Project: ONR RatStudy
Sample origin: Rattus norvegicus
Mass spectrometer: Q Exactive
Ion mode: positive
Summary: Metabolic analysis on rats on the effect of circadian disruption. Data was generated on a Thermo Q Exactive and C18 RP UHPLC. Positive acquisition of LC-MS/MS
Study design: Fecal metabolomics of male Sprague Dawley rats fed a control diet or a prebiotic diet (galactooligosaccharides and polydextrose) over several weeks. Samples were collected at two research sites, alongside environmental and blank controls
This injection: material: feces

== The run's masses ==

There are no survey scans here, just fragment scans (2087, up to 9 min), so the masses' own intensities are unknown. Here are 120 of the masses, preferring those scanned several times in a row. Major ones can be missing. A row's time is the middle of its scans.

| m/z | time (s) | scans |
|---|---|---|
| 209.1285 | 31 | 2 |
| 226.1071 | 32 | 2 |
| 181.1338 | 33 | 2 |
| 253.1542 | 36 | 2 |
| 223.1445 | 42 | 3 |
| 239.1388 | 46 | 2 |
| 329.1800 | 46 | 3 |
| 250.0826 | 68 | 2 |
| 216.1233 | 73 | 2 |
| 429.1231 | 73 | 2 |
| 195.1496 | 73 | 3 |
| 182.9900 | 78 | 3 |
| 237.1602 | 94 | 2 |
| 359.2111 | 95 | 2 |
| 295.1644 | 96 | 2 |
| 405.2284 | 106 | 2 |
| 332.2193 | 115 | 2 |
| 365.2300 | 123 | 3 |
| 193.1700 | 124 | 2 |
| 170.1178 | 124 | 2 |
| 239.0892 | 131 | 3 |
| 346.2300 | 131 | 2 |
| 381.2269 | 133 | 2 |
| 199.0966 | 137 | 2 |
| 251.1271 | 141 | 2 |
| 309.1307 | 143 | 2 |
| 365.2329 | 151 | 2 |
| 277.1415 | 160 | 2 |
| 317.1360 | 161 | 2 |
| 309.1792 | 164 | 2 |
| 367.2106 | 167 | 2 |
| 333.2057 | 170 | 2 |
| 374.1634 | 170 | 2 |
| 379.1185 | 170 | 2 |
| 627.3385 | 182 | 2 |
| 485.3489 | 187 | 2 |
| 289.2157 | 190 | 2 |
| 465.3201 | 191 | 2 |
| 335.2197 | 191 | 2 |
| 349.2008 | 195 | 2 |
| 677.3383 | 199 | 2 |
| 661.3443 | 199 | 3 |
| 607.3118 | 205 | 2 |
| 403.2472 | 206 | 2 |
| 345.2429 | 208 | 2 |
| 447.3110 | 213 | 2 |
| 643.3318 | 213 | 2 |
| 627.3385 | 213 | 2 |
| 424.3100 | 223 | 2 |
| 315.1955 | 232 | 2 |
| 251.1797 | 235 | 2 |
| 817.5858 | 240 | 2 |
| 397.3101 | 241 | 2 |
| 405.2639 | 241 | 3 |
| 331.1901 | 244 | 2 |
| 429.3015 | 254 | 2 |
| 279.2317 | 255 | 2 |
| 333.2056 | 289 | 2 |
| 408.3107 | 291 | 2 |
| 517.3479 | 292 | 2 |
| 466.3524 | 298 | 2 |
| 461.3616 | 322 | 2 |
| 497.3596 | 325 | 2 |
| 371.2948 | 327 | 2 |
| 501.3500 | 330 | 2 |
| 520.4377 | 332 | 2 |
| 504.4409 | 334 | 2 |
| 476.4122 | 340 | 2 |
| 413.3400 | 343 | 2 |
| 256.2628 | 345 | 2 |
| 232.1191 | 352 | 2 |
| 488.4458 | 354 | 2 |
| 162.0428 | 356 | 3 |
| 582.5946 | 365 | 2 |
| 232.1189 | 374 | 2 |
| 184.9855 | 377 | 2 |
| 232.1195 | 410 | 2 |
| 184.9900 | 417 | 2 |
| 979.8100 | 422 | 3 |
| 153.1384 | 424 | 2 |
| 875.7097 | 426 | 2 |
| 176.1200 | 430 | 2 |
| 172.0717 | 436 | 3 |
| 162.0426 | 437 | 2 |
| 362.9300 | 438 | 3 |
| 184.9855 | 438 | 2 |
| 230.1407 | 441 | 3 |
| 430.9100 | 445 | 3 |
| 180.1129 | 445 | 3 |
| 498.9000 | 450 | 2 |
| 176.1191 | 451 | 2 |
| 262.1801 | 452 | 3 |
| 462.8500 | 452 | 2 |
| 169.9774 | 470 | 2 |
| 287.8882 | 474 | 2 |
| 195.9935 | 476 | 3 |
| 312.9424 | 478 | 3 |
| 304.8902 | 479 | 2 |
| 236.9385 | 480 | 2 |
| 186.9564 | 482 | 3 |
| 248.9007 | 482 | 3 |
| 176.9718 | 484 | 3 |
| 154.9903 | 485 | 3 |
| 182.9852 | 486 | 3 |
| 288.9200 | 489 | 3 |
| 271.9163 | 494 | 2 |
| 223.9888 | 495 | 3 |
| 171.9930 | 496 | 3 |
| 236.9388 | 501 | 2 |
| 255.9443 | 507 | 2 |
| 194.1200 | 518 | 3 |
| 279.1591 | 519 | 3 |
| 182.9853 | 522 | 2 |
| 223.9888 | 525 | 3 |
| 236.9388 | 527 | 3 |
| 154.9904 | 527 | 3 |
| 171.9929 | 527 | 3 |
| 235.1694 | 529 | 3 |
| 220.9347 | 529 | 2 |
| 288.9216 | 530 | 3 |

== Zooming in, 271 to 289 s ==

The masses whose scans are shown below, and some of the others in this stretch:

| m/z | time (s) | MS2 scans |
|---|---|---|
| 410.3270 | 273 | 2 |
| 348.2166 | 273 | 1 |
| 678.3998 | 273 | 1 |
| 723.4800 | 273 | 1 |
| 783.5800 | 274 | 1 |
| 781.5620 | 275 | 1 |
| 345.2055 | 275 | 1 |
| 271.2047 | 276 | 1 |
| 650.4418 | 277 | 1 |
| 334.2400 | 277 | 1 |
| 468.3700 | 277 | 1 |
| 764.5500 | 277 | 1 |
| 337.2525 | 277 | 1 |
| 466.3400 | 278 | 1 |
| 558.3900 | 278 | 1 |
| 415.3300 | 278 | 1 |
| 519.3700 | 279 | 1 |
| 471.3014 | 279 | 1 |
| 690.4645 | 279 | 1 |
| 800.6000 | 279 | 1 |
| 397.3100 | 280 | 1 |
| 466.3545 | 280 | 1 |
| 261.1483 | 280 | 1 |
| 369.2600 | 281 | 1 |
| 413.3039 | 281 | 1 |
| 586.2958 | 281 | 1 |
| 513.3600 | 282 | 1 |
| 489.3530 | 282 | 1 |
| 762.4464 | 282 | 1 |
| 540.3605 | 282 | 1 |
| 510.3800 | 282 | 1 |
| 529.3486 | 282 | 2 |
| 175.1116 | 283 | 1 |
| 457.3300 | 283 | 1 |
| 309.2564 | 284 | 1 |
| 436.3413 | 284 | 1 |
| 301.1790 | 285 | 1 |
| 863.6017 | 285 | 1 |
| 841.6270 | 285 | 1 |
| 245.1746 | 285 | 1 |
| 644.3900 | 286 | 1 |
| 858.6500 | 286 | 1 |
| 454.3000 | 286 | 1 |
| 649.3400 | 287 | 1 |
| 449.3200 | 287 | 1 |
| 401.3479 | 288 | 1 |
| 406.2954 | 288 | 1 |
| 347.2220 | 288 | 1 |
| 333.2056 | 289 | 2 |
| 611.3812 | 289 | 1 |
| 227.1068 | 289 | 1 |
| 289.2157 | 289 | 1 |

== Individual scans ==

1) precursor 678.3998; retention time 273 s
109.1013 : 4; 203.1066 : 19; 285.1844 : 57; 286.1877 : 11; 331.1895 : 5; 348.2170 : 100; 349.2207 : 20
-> Tentative composition C40H56NO8+. Another ion of the same compound would help confirm this.
Assigned peaks:
- 109.1013 = C8H13+
- 203.1066 = C13H15O2+
- 285.1844 = C19H25O2+
- 331.1895 = C20H27O4+
- 348.2170 = C20H30NO4+

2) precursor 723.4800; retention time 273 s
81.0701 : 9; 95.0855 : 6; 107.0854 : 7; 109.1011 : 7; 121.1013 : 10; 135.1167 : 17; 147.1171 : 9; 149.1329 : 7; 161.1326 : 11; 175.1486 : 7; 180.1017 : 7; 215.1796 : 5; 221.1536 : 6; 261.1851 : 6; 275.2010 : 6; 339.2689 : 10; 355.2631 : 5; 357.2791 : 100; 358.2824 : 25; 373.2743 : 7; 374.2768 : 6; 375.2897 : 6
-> Small ions: 161.1326 C12H17+, 149.1329 C11H17+, 147.1171 C11H15+, 135.1167 C10H15+, 121.1013 C9H13+, 109.1011 C8H13+, 107.0854 C8H11+, 95.0855 C7H11+, 81.0701 C6H9+.

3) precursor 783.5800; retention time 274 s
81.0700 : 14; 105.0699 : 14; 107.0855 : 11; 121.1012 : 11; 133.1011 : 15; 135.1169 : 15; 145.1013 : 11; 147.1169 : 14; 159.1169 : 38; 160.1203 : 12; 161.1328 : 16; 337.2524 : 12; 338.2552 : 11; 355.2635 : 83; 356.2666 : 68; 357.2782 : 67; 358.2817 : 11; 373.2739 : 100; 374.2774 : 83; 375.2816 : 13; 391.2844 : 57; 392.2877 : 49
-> Tentative composition C48H79O8+. A better scan would help confirm this.
Assigned peaks:
- 81.0700 = C6H9+
- 105.0699 = C8H9+
- 107.0855 = C8H11+
- 121.1012 = C9H13+
- 133.1011 = C10H13+
- 135.1169 = C10H15+
- 145.1013 = C11H13+
- 147.1169 = C11H15+
- 159.1169 = C12H15+
- 161.1328 = C12H17+
- 337.2524 = C24H33O+
- 355.2635 = C24H35O2+
- 357.2782 = C24H37O2+
- 373.2739 = C24H37O3+
- 391.2844 = C24H39O4+
Candidates for C48H78O8 [M+H]+, with the chance of each:
- CC(CCC(=O)O)C1CCC2C3C(O)CC4CC(OC(=O)CCC(C)C5CCC6C7C(O)CC8CC(O)CCC8(C)C7CC(O)C56C)CCC4(C)C3CCC12C 24%
- CC(CCC(=O)OC1CCC2(C)C(C1)CC(O)C1C2CC(O)C2(C)C(C(C)CCC(=O)O)CCC12)C1CCC2C3CCC4CC(O)CCC4(C)C3CC(O)C12C 6%
- CC(CCC(=O)OC1CCC2(C)C(C1)CC(O)C1C2CC(O)C2(C)C(C(C)CCC(=O)O)CCC12)C1CCC2C3C(O)CC4CC(O)CCC4(C)C3CCC12C 5%
- something else 65%

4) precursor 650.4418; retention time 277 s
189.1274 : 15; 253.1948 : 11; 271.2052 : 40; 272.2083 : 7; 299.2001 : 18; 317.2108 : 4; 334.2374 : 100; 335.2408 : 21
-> Tentative composition C40H60NO6+. Another ion of the same compound would help confirm this.
Assigned peaks:
- 189.1274 = C13H17O+
- 253.1948 = C19H25+
- 271.2052 = C19H27O+
- 299.2001 = C20H27O2+
- 317.2108 = C20H29O3+
- 334.2374 = C20H32NO3+

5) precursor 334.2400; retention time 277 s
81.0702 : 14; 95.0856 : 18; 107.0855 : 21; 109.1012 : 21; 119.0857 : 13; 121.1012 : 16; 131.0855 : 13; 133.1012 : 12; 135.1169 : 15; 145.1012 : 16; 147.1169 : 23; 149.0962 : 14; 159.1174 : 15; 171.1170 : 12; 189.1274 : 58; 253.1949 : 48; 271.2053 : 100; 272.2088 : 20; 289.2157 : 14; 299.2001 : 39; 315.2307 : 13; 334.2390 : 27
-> C20H32NO3+; most likely C20H28O3 as [M+NH4]+. No structure assigned.
Assigned peaks:
- 81.0702 = C6H9+
- 95.0856 = C7H11+
- 107.0855 = C8H11+
- 109.1012 = C8H13+
- 119.0857 = C9H11+
- 121.1012 = C9H13+
- 131.0855 = C10H11+
- 133.1012 = C10H13+
- 135.1169 = C10H15+
- 145.1012 = C11H13+
- 147.1169 = C11H15+
- 149.0962 = C10H13O+
- 159.1174 = C12H15+
- 171.1170 = C13H15+
- 189.1274 = C13H17O+
- 253.1949 = C19H25+
- 271.2053 = C19H27O+
- 289.2157 = C19H29O2+
- 299.2001 = C20H27O2+
- 334.2390 = precursor
Candidates for C20H28O3 [M+NH4]+, with the chance of each:
- CC(C)(O)c1ccc2c(c1)CCC1C(C)(C(=O)O)CCCC21C 11%
- Majusanic acid E, CC(CO)c1ccc2c(c1)CCC1C(C)(C(=O)O)CCCC21C 5%
- something else 84%

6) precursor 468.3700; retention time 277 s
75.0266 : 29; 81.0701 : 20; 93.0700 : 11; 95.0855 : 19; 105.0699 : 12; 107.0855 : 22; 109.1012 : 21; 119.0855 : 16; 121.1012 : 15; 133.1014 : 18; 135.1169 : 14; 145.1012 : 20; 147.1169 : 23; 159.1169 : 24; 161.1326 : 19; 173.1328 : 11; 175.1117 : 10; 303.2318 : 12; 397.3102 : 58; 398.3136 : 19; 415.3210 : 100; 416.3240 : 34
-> Likely trihydroxycholestanoic acid, CC(CCCC(C)C1CCC2C3C(O)CC4CC(O)CCC4(C)C3CC(O)C12C)C(=O)O (C27H46O5, [M+NH4]+). Likely class: Steroids and steroid derivatives.
Assigned peaks:
- 81.0701 = C6H9+
- 93.0700 = C7H9+
- 95.0855 = C7H11+
- 105.0699 = C8H9+
- 107.0855 = C8H11+
- 109.1012 = C8H13+
- 119.0855 = C9H11+
- 121.1012 = C9H13+
- 133.1014 = C10H13+
- 135.1169 = C10H15+
- 145.1012 = C11H13+
- 147.1169 = C11H15+
- 159.1169 = C12H15+
- 161.1326 = C12H17+
- 173.1328 = C13H17+
- 175.1117 = C12H15O+
- 397.3102 = C27H41O2+
- 415.3210 = C27H43O3+
Candidates for C27H46O5 [M+NH4]+, with the chance of each:
- trihydroxycholestanoic acid, CC(CCCC(C)C1CCC2C3C(O)CC4CC(O)CCC4(C)C3CC(O)C12C)C(=O)O 74%
- CC(CCCC(C)C1CC(O)C2C3C(O)CC4CC(O)CCC4(C)C3CCC12C)C(=O)O 3%
- something else 23%

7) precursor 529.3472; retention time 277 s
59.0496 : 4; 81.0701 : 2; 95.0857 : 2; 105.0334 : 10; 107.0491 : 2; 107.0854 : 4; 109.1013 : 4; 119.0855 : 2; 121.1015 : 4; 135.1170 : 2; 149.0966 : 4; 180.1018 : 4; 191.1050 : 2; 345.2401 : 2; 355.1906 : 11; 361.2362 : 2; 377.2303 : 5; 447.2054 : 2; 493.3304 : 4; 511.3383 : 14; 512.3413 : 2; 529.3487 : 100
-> C30H50NaO6+; most likely C30H50O6 as [M+Na]+. No structure assigned. A better scan would help confirm this.
Assigned peaks:
- 59.0496 = C3H7O+
- 81.0701 = C6H9+
- 95.0857 = C7H11+
- 105.0334 = C7H5O+
- 107.0491 = C7H7O+
- 107.0854 = C8H11+
- 109.1013 = C8H13+
- 119.0855 = C9H11+
- 121.1015 = C9H13+
- 135.1170 = C10H15+
- 149.0966 = C10H13O+
- 191.1050 = C10H16NaO2+
- 345.2401 = C20H34NaO3+
- 355.1906 = C20H28NaO4+
- 511.3383 = C30H48NaO5+
- 529.3487 = precursor

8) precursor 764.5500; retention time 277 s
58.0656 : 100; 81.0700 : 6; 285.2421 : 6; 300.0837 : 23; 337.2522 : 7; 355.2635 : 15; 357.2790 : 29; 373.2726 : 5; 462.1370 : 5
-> Small ions: 81.0700 C6H9+, 58.0656 C3H8N+.

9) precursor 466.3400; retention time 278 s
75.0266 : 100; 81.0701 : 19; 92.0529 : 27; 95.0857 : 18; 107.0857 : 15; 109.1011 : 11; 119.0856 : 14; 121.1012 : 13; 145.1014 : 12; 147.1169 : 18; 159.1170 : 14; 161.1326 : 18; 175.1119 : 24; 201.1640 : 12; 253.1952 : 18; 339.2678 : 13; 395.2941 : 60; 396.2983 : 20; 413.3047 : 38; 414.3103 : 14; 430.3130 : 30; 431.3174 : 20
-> Small ions: 161.1326 C12H17+, 159.1170 C12H15+, 147.1169 C11H15+, 145.1014 C11H13+, 121.1012 C9H13+, 119.0856 C9H11+, 109.1011 C8H13+, 107.0857 C8H11+, 95.0857 C7H11+, 81.0701 C6H9+.

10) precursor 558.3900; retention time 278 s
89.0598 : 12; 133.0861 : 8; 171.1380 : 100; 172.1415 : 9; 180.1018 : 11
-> Small ions: 89.0598 C4H9O2+. Candidate ion formulas, none certain: C30H57NO6P+, score 0.27.

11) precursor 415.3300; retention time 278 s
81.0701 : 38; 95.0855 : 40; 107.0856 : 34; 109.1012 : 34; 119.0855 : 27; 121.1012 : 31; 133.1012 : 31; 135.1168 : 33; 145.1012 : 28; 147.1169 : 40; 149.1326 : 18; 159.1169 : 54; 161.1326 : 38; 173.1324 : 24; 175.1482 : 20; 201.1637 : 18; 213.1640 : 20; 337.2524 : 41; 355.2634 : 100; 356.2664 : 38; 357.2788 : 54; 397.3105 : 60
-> Small ions: 173.1324 C13H17+, 161.1326 C12H17+, 159.1169 C12H15+, 149.1326 C11H17+, 147.1169 C11H15+, 145.1012 C11H13+, 135.1168 C10H15+, 133.1012 C10H13+, 121.1012 C9H13+, 119.0855 C9H11+, 109.1012 C8H13+, 107.0856 C8H11+, 95.0855 C7H11+, 81.0701 C6H9+.

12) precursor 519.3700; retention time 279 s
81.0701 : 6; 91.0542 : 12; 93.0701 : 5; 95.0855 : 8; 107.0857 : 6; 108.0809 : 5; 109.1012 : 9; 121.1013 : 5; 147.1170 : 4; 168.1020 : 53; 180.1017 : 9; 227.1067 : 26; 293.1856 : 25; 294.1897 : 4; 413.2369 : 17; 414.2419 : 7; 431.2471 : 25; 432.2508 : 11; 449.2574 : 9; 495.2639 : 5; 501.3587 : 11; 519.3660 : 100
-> Tentative composition C31H51O6+. A better scan would help confirm this.

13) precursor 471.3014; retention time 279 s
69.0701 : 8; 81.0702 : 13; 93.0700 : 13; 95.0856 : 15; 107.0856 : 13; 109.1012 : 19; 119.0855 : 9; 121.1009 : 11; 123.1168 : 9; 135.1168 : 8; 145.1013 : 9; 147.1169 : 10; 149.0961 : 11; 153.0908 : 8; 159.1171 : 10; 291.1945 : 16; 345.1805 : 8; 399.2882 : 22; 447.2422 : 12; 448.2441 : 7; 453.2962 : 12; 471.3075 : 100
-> Small ions: 159.1171 C12H15+, 147.1169 C11H15+, 145.1013 C11H13+, 135.1168 C10H15+, 123.1168 C9H15+, 121.1009 C9H13+, 119.0855 C9H11+, 109.1012 C8H13+, 107.0856 C8H11+, 95.0856 C7H11+, 93.0700 C7H9+, 81.0702 C6H9+, 69.0701 C5H9+.

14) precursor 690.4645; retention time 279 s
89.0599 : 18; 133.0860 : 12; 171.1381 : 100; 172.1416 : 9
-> Likely CCCCCCCC(=O)OCCOCCOCCOCCOCCOCCOCCOCCOCCOCCOCCOCCO (C32H64O14, [M+NH4]+).
Assigned peaks:
- 89.0599 = C4H9O2+ (piece *CCOCCO)
- 133.0860 = C6H13O3+ (piece *CCOCCOCCO)
- 171.1381 = C10H19O2+ (piece *CCOC(=O)CCCCCCC)
Candidates for C32H64O14 [M+NH4]+, with the chance of each:
- CCCCCCCC(=O)OCCOCCOCCOCCOCCOCCOCCOCCOCCOCCOCCOCCO 76%
- something else 24%

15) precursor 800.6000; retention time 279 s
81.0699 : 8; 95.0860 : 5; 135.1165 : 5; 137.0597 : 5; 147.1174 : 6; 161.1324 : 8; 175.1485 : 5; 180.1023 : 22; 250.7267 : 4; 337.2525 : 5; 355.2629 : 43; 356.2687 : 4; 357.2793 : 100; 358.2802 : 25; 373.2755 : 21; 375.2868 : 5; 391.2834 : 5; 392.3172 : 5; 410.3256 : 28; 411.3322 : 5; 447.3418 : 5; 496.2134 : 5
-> Tentative composition C48H82NO8+. Likely class: Steroids and steroid derivatives. A better scan would help confirm this.
Assigned peaks:
- 81.0699 = C6H9+
- 95.0860 = C7H11+
- 135.1165 = C10H15+
- 137.0597 = C8H9O2+
- 147.1174 = C11H15+
- 161.1324 = C12H17+
- 175.1485 = C13H19+
- 180.1023 = C10H14NO2+
- 337.2525 = C24H33O+
- 355.2629 = C24H35O2+
- 357.2793 = C24H37O2+
- 373.2755 = C24H37O3+
- 391.2834 = C24H39O4+
- 392.3172 = C24H42NO3+
- 410.3256 = C24H44NO4+

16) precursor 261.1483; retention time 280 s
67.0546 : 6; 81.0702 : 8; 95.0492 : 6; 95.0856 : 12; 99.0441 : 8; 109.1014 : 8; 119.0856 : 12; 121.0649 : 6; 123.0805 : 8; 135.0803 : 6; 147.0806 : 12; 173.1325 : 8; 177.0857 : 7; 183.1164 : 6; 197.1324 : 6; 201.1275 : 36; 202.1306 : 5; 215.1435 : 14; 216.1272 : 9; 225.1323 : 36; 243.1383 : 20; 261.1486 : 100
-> C16H21O3+; most likely C16H20O3 as [M+H]+. No structure assigned.
Assigned peaks:
- 67.0546 = C5H7+
- 81.0702 = C6H9+
- 95.0492 = C6H7O+
- 95.0856 = C7H11+
- 99.0441 = C5H7O2+
- 109.1014 = C8H13+
- 119.0856 = C9H11+
- 121.0649 = C8H9O+
- 123.0805 = C8H11O+
- 135.0803 = C9H11O+
- 147.0806 = C10H11O+
- 173.1325 = C13H17+
- 183.1164 = C14H15+
- 197.1324 = C15H17+
- 201.1275 = C14H17O+
- 215.1435 = C15H19O+
- 243.1383 = C16H19O2+
- 261.1486 = precursor

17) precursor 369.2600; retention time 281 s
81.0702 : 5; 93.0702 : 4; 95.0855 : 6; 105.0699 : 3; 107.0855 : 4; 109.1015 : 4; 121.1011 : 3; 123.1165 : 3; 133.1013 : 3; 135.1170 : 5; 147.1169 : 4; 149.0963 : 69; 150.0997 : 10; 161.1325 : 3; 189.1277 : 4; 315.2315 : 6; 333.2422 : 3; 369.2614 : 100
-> Small ions: 147.1169 C11H15+, 135.1170 C10H15+, 109.1015 C8H13+, 107.0855 C8H11+, 95.0855 C7H11+, 93.0702 C7H9+, 81.0702 C6H9+.

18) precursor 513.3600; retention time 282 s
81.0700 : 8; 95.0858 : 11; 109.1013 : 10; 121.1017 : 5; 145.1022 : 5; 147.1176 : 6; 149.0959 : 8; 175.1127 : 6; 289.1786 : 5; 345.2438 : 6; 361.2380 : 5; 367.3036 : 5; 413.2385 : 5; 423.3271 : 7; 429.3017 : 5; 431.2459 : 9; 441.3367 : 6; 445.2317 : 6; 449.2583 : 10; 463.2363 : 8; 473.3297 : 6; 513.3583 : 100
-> Tentative composition C32H49O5+.
Assigned peaks:
- 81.0700 = C6H9+
- 95.0858 = C7H11+
- 109.1013 = C8H13+
- 121.1017 = C9H13+
- 145.1022 = C11H13+
- 147.1176 = C11H15+
- 149.0959 = C10H13O+
- 175.1127 = C12H15O+
- 289.1786 = C18H25O3+
- 345.2438 = C22H33O3+
- 361.2380 = C22H33O4+
- 423.3271 = C29H43O2+
- 429.3017 = C27H41O4+
- 441.3367 = C29H45O3+
- 473.3297 = C29H45O5+
- 513.3583 = precursor

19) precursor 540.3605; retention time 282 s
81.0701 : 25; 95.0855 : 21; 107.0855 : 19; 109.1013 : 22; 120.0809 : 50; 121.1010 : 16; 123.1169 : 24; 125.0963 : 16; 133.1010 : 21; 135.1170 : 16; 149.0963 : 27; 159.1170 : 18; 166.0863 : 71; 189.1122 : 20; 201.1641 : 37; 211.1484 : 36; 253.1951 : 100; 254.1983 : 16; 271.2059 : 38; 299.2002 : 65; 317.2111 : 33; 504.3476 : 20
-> Small ions: 159.1170 C12H15+, 135.1170 C10H15+, 133.1010 C10H13+, 123.1169 C9H15+, 121.1010 C9H13+, 120.0809 C8H10N+, 109.1013 C8H13+, 107.0855 C8H11+, 95.0855 C7H11+, 81.0701 C6H9+. Often a marker: 120.0809 (phenylalanine immonium); isomers are possible.

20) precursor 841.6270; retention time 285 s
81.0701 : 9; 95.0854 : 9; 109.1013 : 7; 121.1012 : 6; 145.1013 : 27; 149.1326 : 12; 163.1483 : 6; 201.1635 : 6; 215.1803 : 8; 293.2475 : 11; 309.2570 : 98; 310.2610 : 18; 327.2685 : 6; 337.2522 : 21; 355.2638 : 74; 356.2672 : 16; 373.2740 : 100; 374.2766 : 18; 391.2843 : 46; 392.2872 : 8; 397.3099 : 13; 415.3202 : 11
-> Small ions: 163.1483 C12H19+, 149.1326 C11H17+, 145.1013 C11H13+, 121.1012 C9H13+, 109.1013 C8H13+, 95.0854 C7H11+, 81.0701 C6H9+.

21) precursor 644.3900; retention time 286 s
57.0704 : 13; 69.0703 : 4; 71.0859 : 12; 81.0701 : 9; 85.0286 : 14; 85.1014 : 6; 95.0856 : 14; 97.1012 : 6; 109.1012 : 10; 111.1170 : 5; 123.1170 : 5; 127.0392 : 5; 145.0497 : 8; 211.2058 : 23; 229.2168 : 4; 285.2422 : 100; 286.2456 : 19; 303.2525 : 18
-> Tentative composition C29H58NO14+.
Assigned peaks:
- 57.0704 = C4H9+
- 69.0703 = C5H9+
- 71.0859 = C5H11+
- 81.0701 = C6H9+
- 85.0286 = C4H5O2+
- 85.1014 = C6H13+
- 95.0856 = C7H11+
- 97.1012 = C7H13+
- 109.1012 = C8H13+
- 111.1170 = C8H15+
- 123.1170 = C9H15+
- 127.0392 = C6H7O3+
- 145.0497 = C6H9O4+
- 211.2058 = C14H27O+
- 229.2168 = C14H29O2+
- 285.2422 = C17H33O3+
- 303.2525 = C17H35O4+

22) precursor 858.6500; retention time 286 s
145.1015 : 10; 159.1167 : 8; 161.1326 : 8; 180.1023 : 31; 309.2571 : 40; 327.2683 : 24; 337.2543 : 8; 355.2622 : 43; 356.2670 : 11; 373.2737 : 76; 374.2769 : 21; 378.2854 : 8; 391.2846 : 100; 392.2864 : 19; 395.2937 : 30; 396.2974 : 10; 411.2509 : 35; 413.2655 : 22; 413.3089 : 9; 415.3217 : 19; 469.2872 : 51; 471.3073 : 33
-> Small ions: 161.1326 C12H17+, 159.1167 C12H15+, 145.1015 C11H13+.

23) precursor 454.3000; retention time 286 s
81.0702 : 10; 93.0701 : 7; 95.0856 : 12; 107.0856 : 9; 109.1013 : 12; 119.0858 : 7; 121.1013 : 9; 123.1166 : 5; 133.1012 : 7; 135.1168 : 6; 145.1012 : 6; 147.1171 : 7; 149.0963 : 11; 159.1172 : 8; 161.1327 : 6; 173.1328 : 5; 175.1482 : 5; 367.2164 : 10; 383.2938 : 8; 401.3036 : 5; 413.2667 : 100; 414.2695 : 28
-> Small ions: 161.1327 C12H17+, 159.1172 C12H15+, 147.1171 C11H15+, 145.1012 C11H13+, 135.1168 C10H15+, 133.1012 C10H13+, 121.1013 C9H13+, 119.0858 C9H11+, 109.1013 C8H13+, 107.0856 C8H11+, 95.0856 C7H11+, 93.0701 C7H9+, 81.0702 C6H9+.

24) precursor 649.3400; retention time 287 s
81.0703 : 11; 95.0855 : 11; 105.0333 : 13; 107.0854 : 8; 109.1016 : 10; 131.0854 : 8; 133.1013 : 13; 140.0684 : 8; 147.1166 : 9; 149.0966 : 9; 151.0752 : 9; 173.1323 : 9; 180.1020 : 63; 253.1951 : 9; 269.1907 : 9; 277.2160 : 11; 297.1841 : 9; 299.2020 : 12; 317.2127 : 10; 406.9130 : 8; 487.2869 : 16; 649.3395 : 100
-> The ion is C29H54NaO14+. Another ion of the same compound would help confirm this.
Assigned peaks:
- 81.0703 = C6H9+
- 95.0855 = C7H11+
- 105.0333 = C7H5O+
- 107.0854 = C8H11+
- 109.1016 = C8H13+
- 131.0854 = C10H11+
- 133.1013 = C10H13+
- 147.1166 = C11H15+
- 149.0966 = C10H13O+
- 151.0752 = C9H11O2+
- 173.1323 = C13H17+
- 253.1951 = C19H25+
- 269.1907 = C19H25O+
- 299.2020 = C20H27O2+
- 317.2127 = C20H29O3+
- 487.2869 = C23H44NaO9+
- 649.3395 = precursor

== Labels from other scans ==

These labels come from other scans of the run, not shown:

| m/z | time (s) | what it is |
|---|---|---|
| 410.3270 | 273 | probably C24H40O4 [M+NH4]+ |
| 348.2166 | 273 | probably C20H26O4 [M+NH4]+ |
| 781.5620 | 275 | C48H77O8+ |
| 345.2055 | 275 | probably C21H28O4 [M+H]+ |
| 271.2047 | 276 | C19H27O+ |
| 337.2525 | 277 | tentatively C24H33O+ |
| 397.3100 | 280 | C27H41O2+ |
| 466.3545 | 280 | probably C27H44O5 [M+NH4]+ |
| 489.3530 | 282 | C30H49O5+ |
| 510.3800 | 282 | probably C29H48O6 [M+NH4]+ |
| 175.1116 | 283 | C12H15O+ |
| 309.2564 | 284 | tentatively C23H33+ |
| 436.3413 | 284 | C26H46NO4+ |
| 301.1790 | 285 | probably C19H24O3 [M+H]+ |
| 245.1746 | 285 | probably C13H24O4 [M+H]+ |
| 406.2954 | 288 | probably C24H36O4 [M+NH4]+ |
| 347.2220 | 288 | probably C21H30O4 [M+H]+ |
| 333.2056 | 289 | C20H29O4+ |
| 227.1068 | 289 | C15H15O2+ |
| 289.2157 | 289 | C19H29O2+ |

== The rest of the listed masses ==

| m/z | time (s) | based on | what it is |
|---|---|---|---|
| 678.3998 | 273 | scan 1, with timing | probably [2M+NH4]+ of the molecule that gives 348.2166 (C20H26O4) |
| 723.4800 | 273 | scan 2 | no label |
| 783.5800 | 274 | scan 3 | tentatively C48H79O8+ |
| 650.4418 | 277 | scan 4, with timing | probably [2M+NH4]+ of the molecule that gives 334.2400 (C20H28O3) |
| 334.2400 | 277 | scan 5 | probably C20H28O3 [M+NH4]+ |
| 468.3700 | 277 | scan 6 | likely trihydroxycholestanoic acid, C27H46O5 [M+NH4]+ |
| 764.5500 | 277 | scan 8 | no label |
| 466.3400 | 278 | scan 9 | no label |
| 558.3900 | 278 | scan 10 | no label |
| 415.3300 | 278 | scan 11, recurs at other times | no label (perhaps background, or a peak's tail) |
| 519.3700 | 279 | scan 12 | tentatively C31H51O6+ |
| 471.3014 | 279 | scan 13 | no label |
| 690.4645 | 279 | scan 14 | likely CCCCCCCC(=O)OCCOCCOCCOCCOCCOCCOCCOCCOCCOCCOCCOCCO, C32H64O14 [M+NH4]+, usually a lab contaminant |
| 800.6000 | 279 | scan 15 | tentatively C48H82NO8+ |
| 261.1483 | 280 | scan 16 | probably C16H20O3 [M+H]+ |
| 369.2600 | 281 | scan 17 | no label |
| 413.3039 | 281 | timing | probably [M+H-2H2O]+ of the molecule that gives 466.3545 (C27H44O5) |
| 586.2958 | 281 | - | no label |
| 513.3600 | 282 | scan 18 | tentatively C32H49O5+ |
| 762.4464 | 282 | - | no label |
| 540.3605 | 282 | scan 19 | no label |
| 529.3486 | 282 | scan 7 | probably C30H50O6 [M+Na]+ |
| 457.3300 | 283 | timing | probably [M+H-2H2O]+ of the molecule that gives 510.3800 (C29H48O6) |
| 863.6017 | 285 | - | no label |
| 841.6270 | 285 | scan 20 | no label |
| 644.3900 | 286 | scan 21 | tentatively C29H58NO14+ |
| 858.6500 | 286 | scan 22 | no label |
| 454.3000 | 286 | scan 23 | no label |
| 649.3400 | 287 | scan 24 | probably C29H54NaO14+ |
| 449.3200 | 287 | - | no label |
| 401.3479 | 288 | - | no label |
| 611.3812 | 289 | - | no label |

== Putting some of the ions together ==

- At 273 s, 2 masses probably come from one molecule, C20H26O4: 348.2166 [M+NH4]+ and 678.3998 [2M+NH4]+.
- At 277 s, 2 masses probably come from one molecule, C20H28O3: 334.2400 [M+NH4]+ and 650.4418 [2M+NH4]+.
- At 280 s, 2 masses probably come from one molecule, C27H44O5: 466.3545 [M+NH4]+ and 413.3039 [M+H-2H2O]+.
- At 282 s, 2 masses probably come from one molecule, C29H48O6: 510.3800 [M+NH4]+ and 457.3300 [M+H-2H2O]+.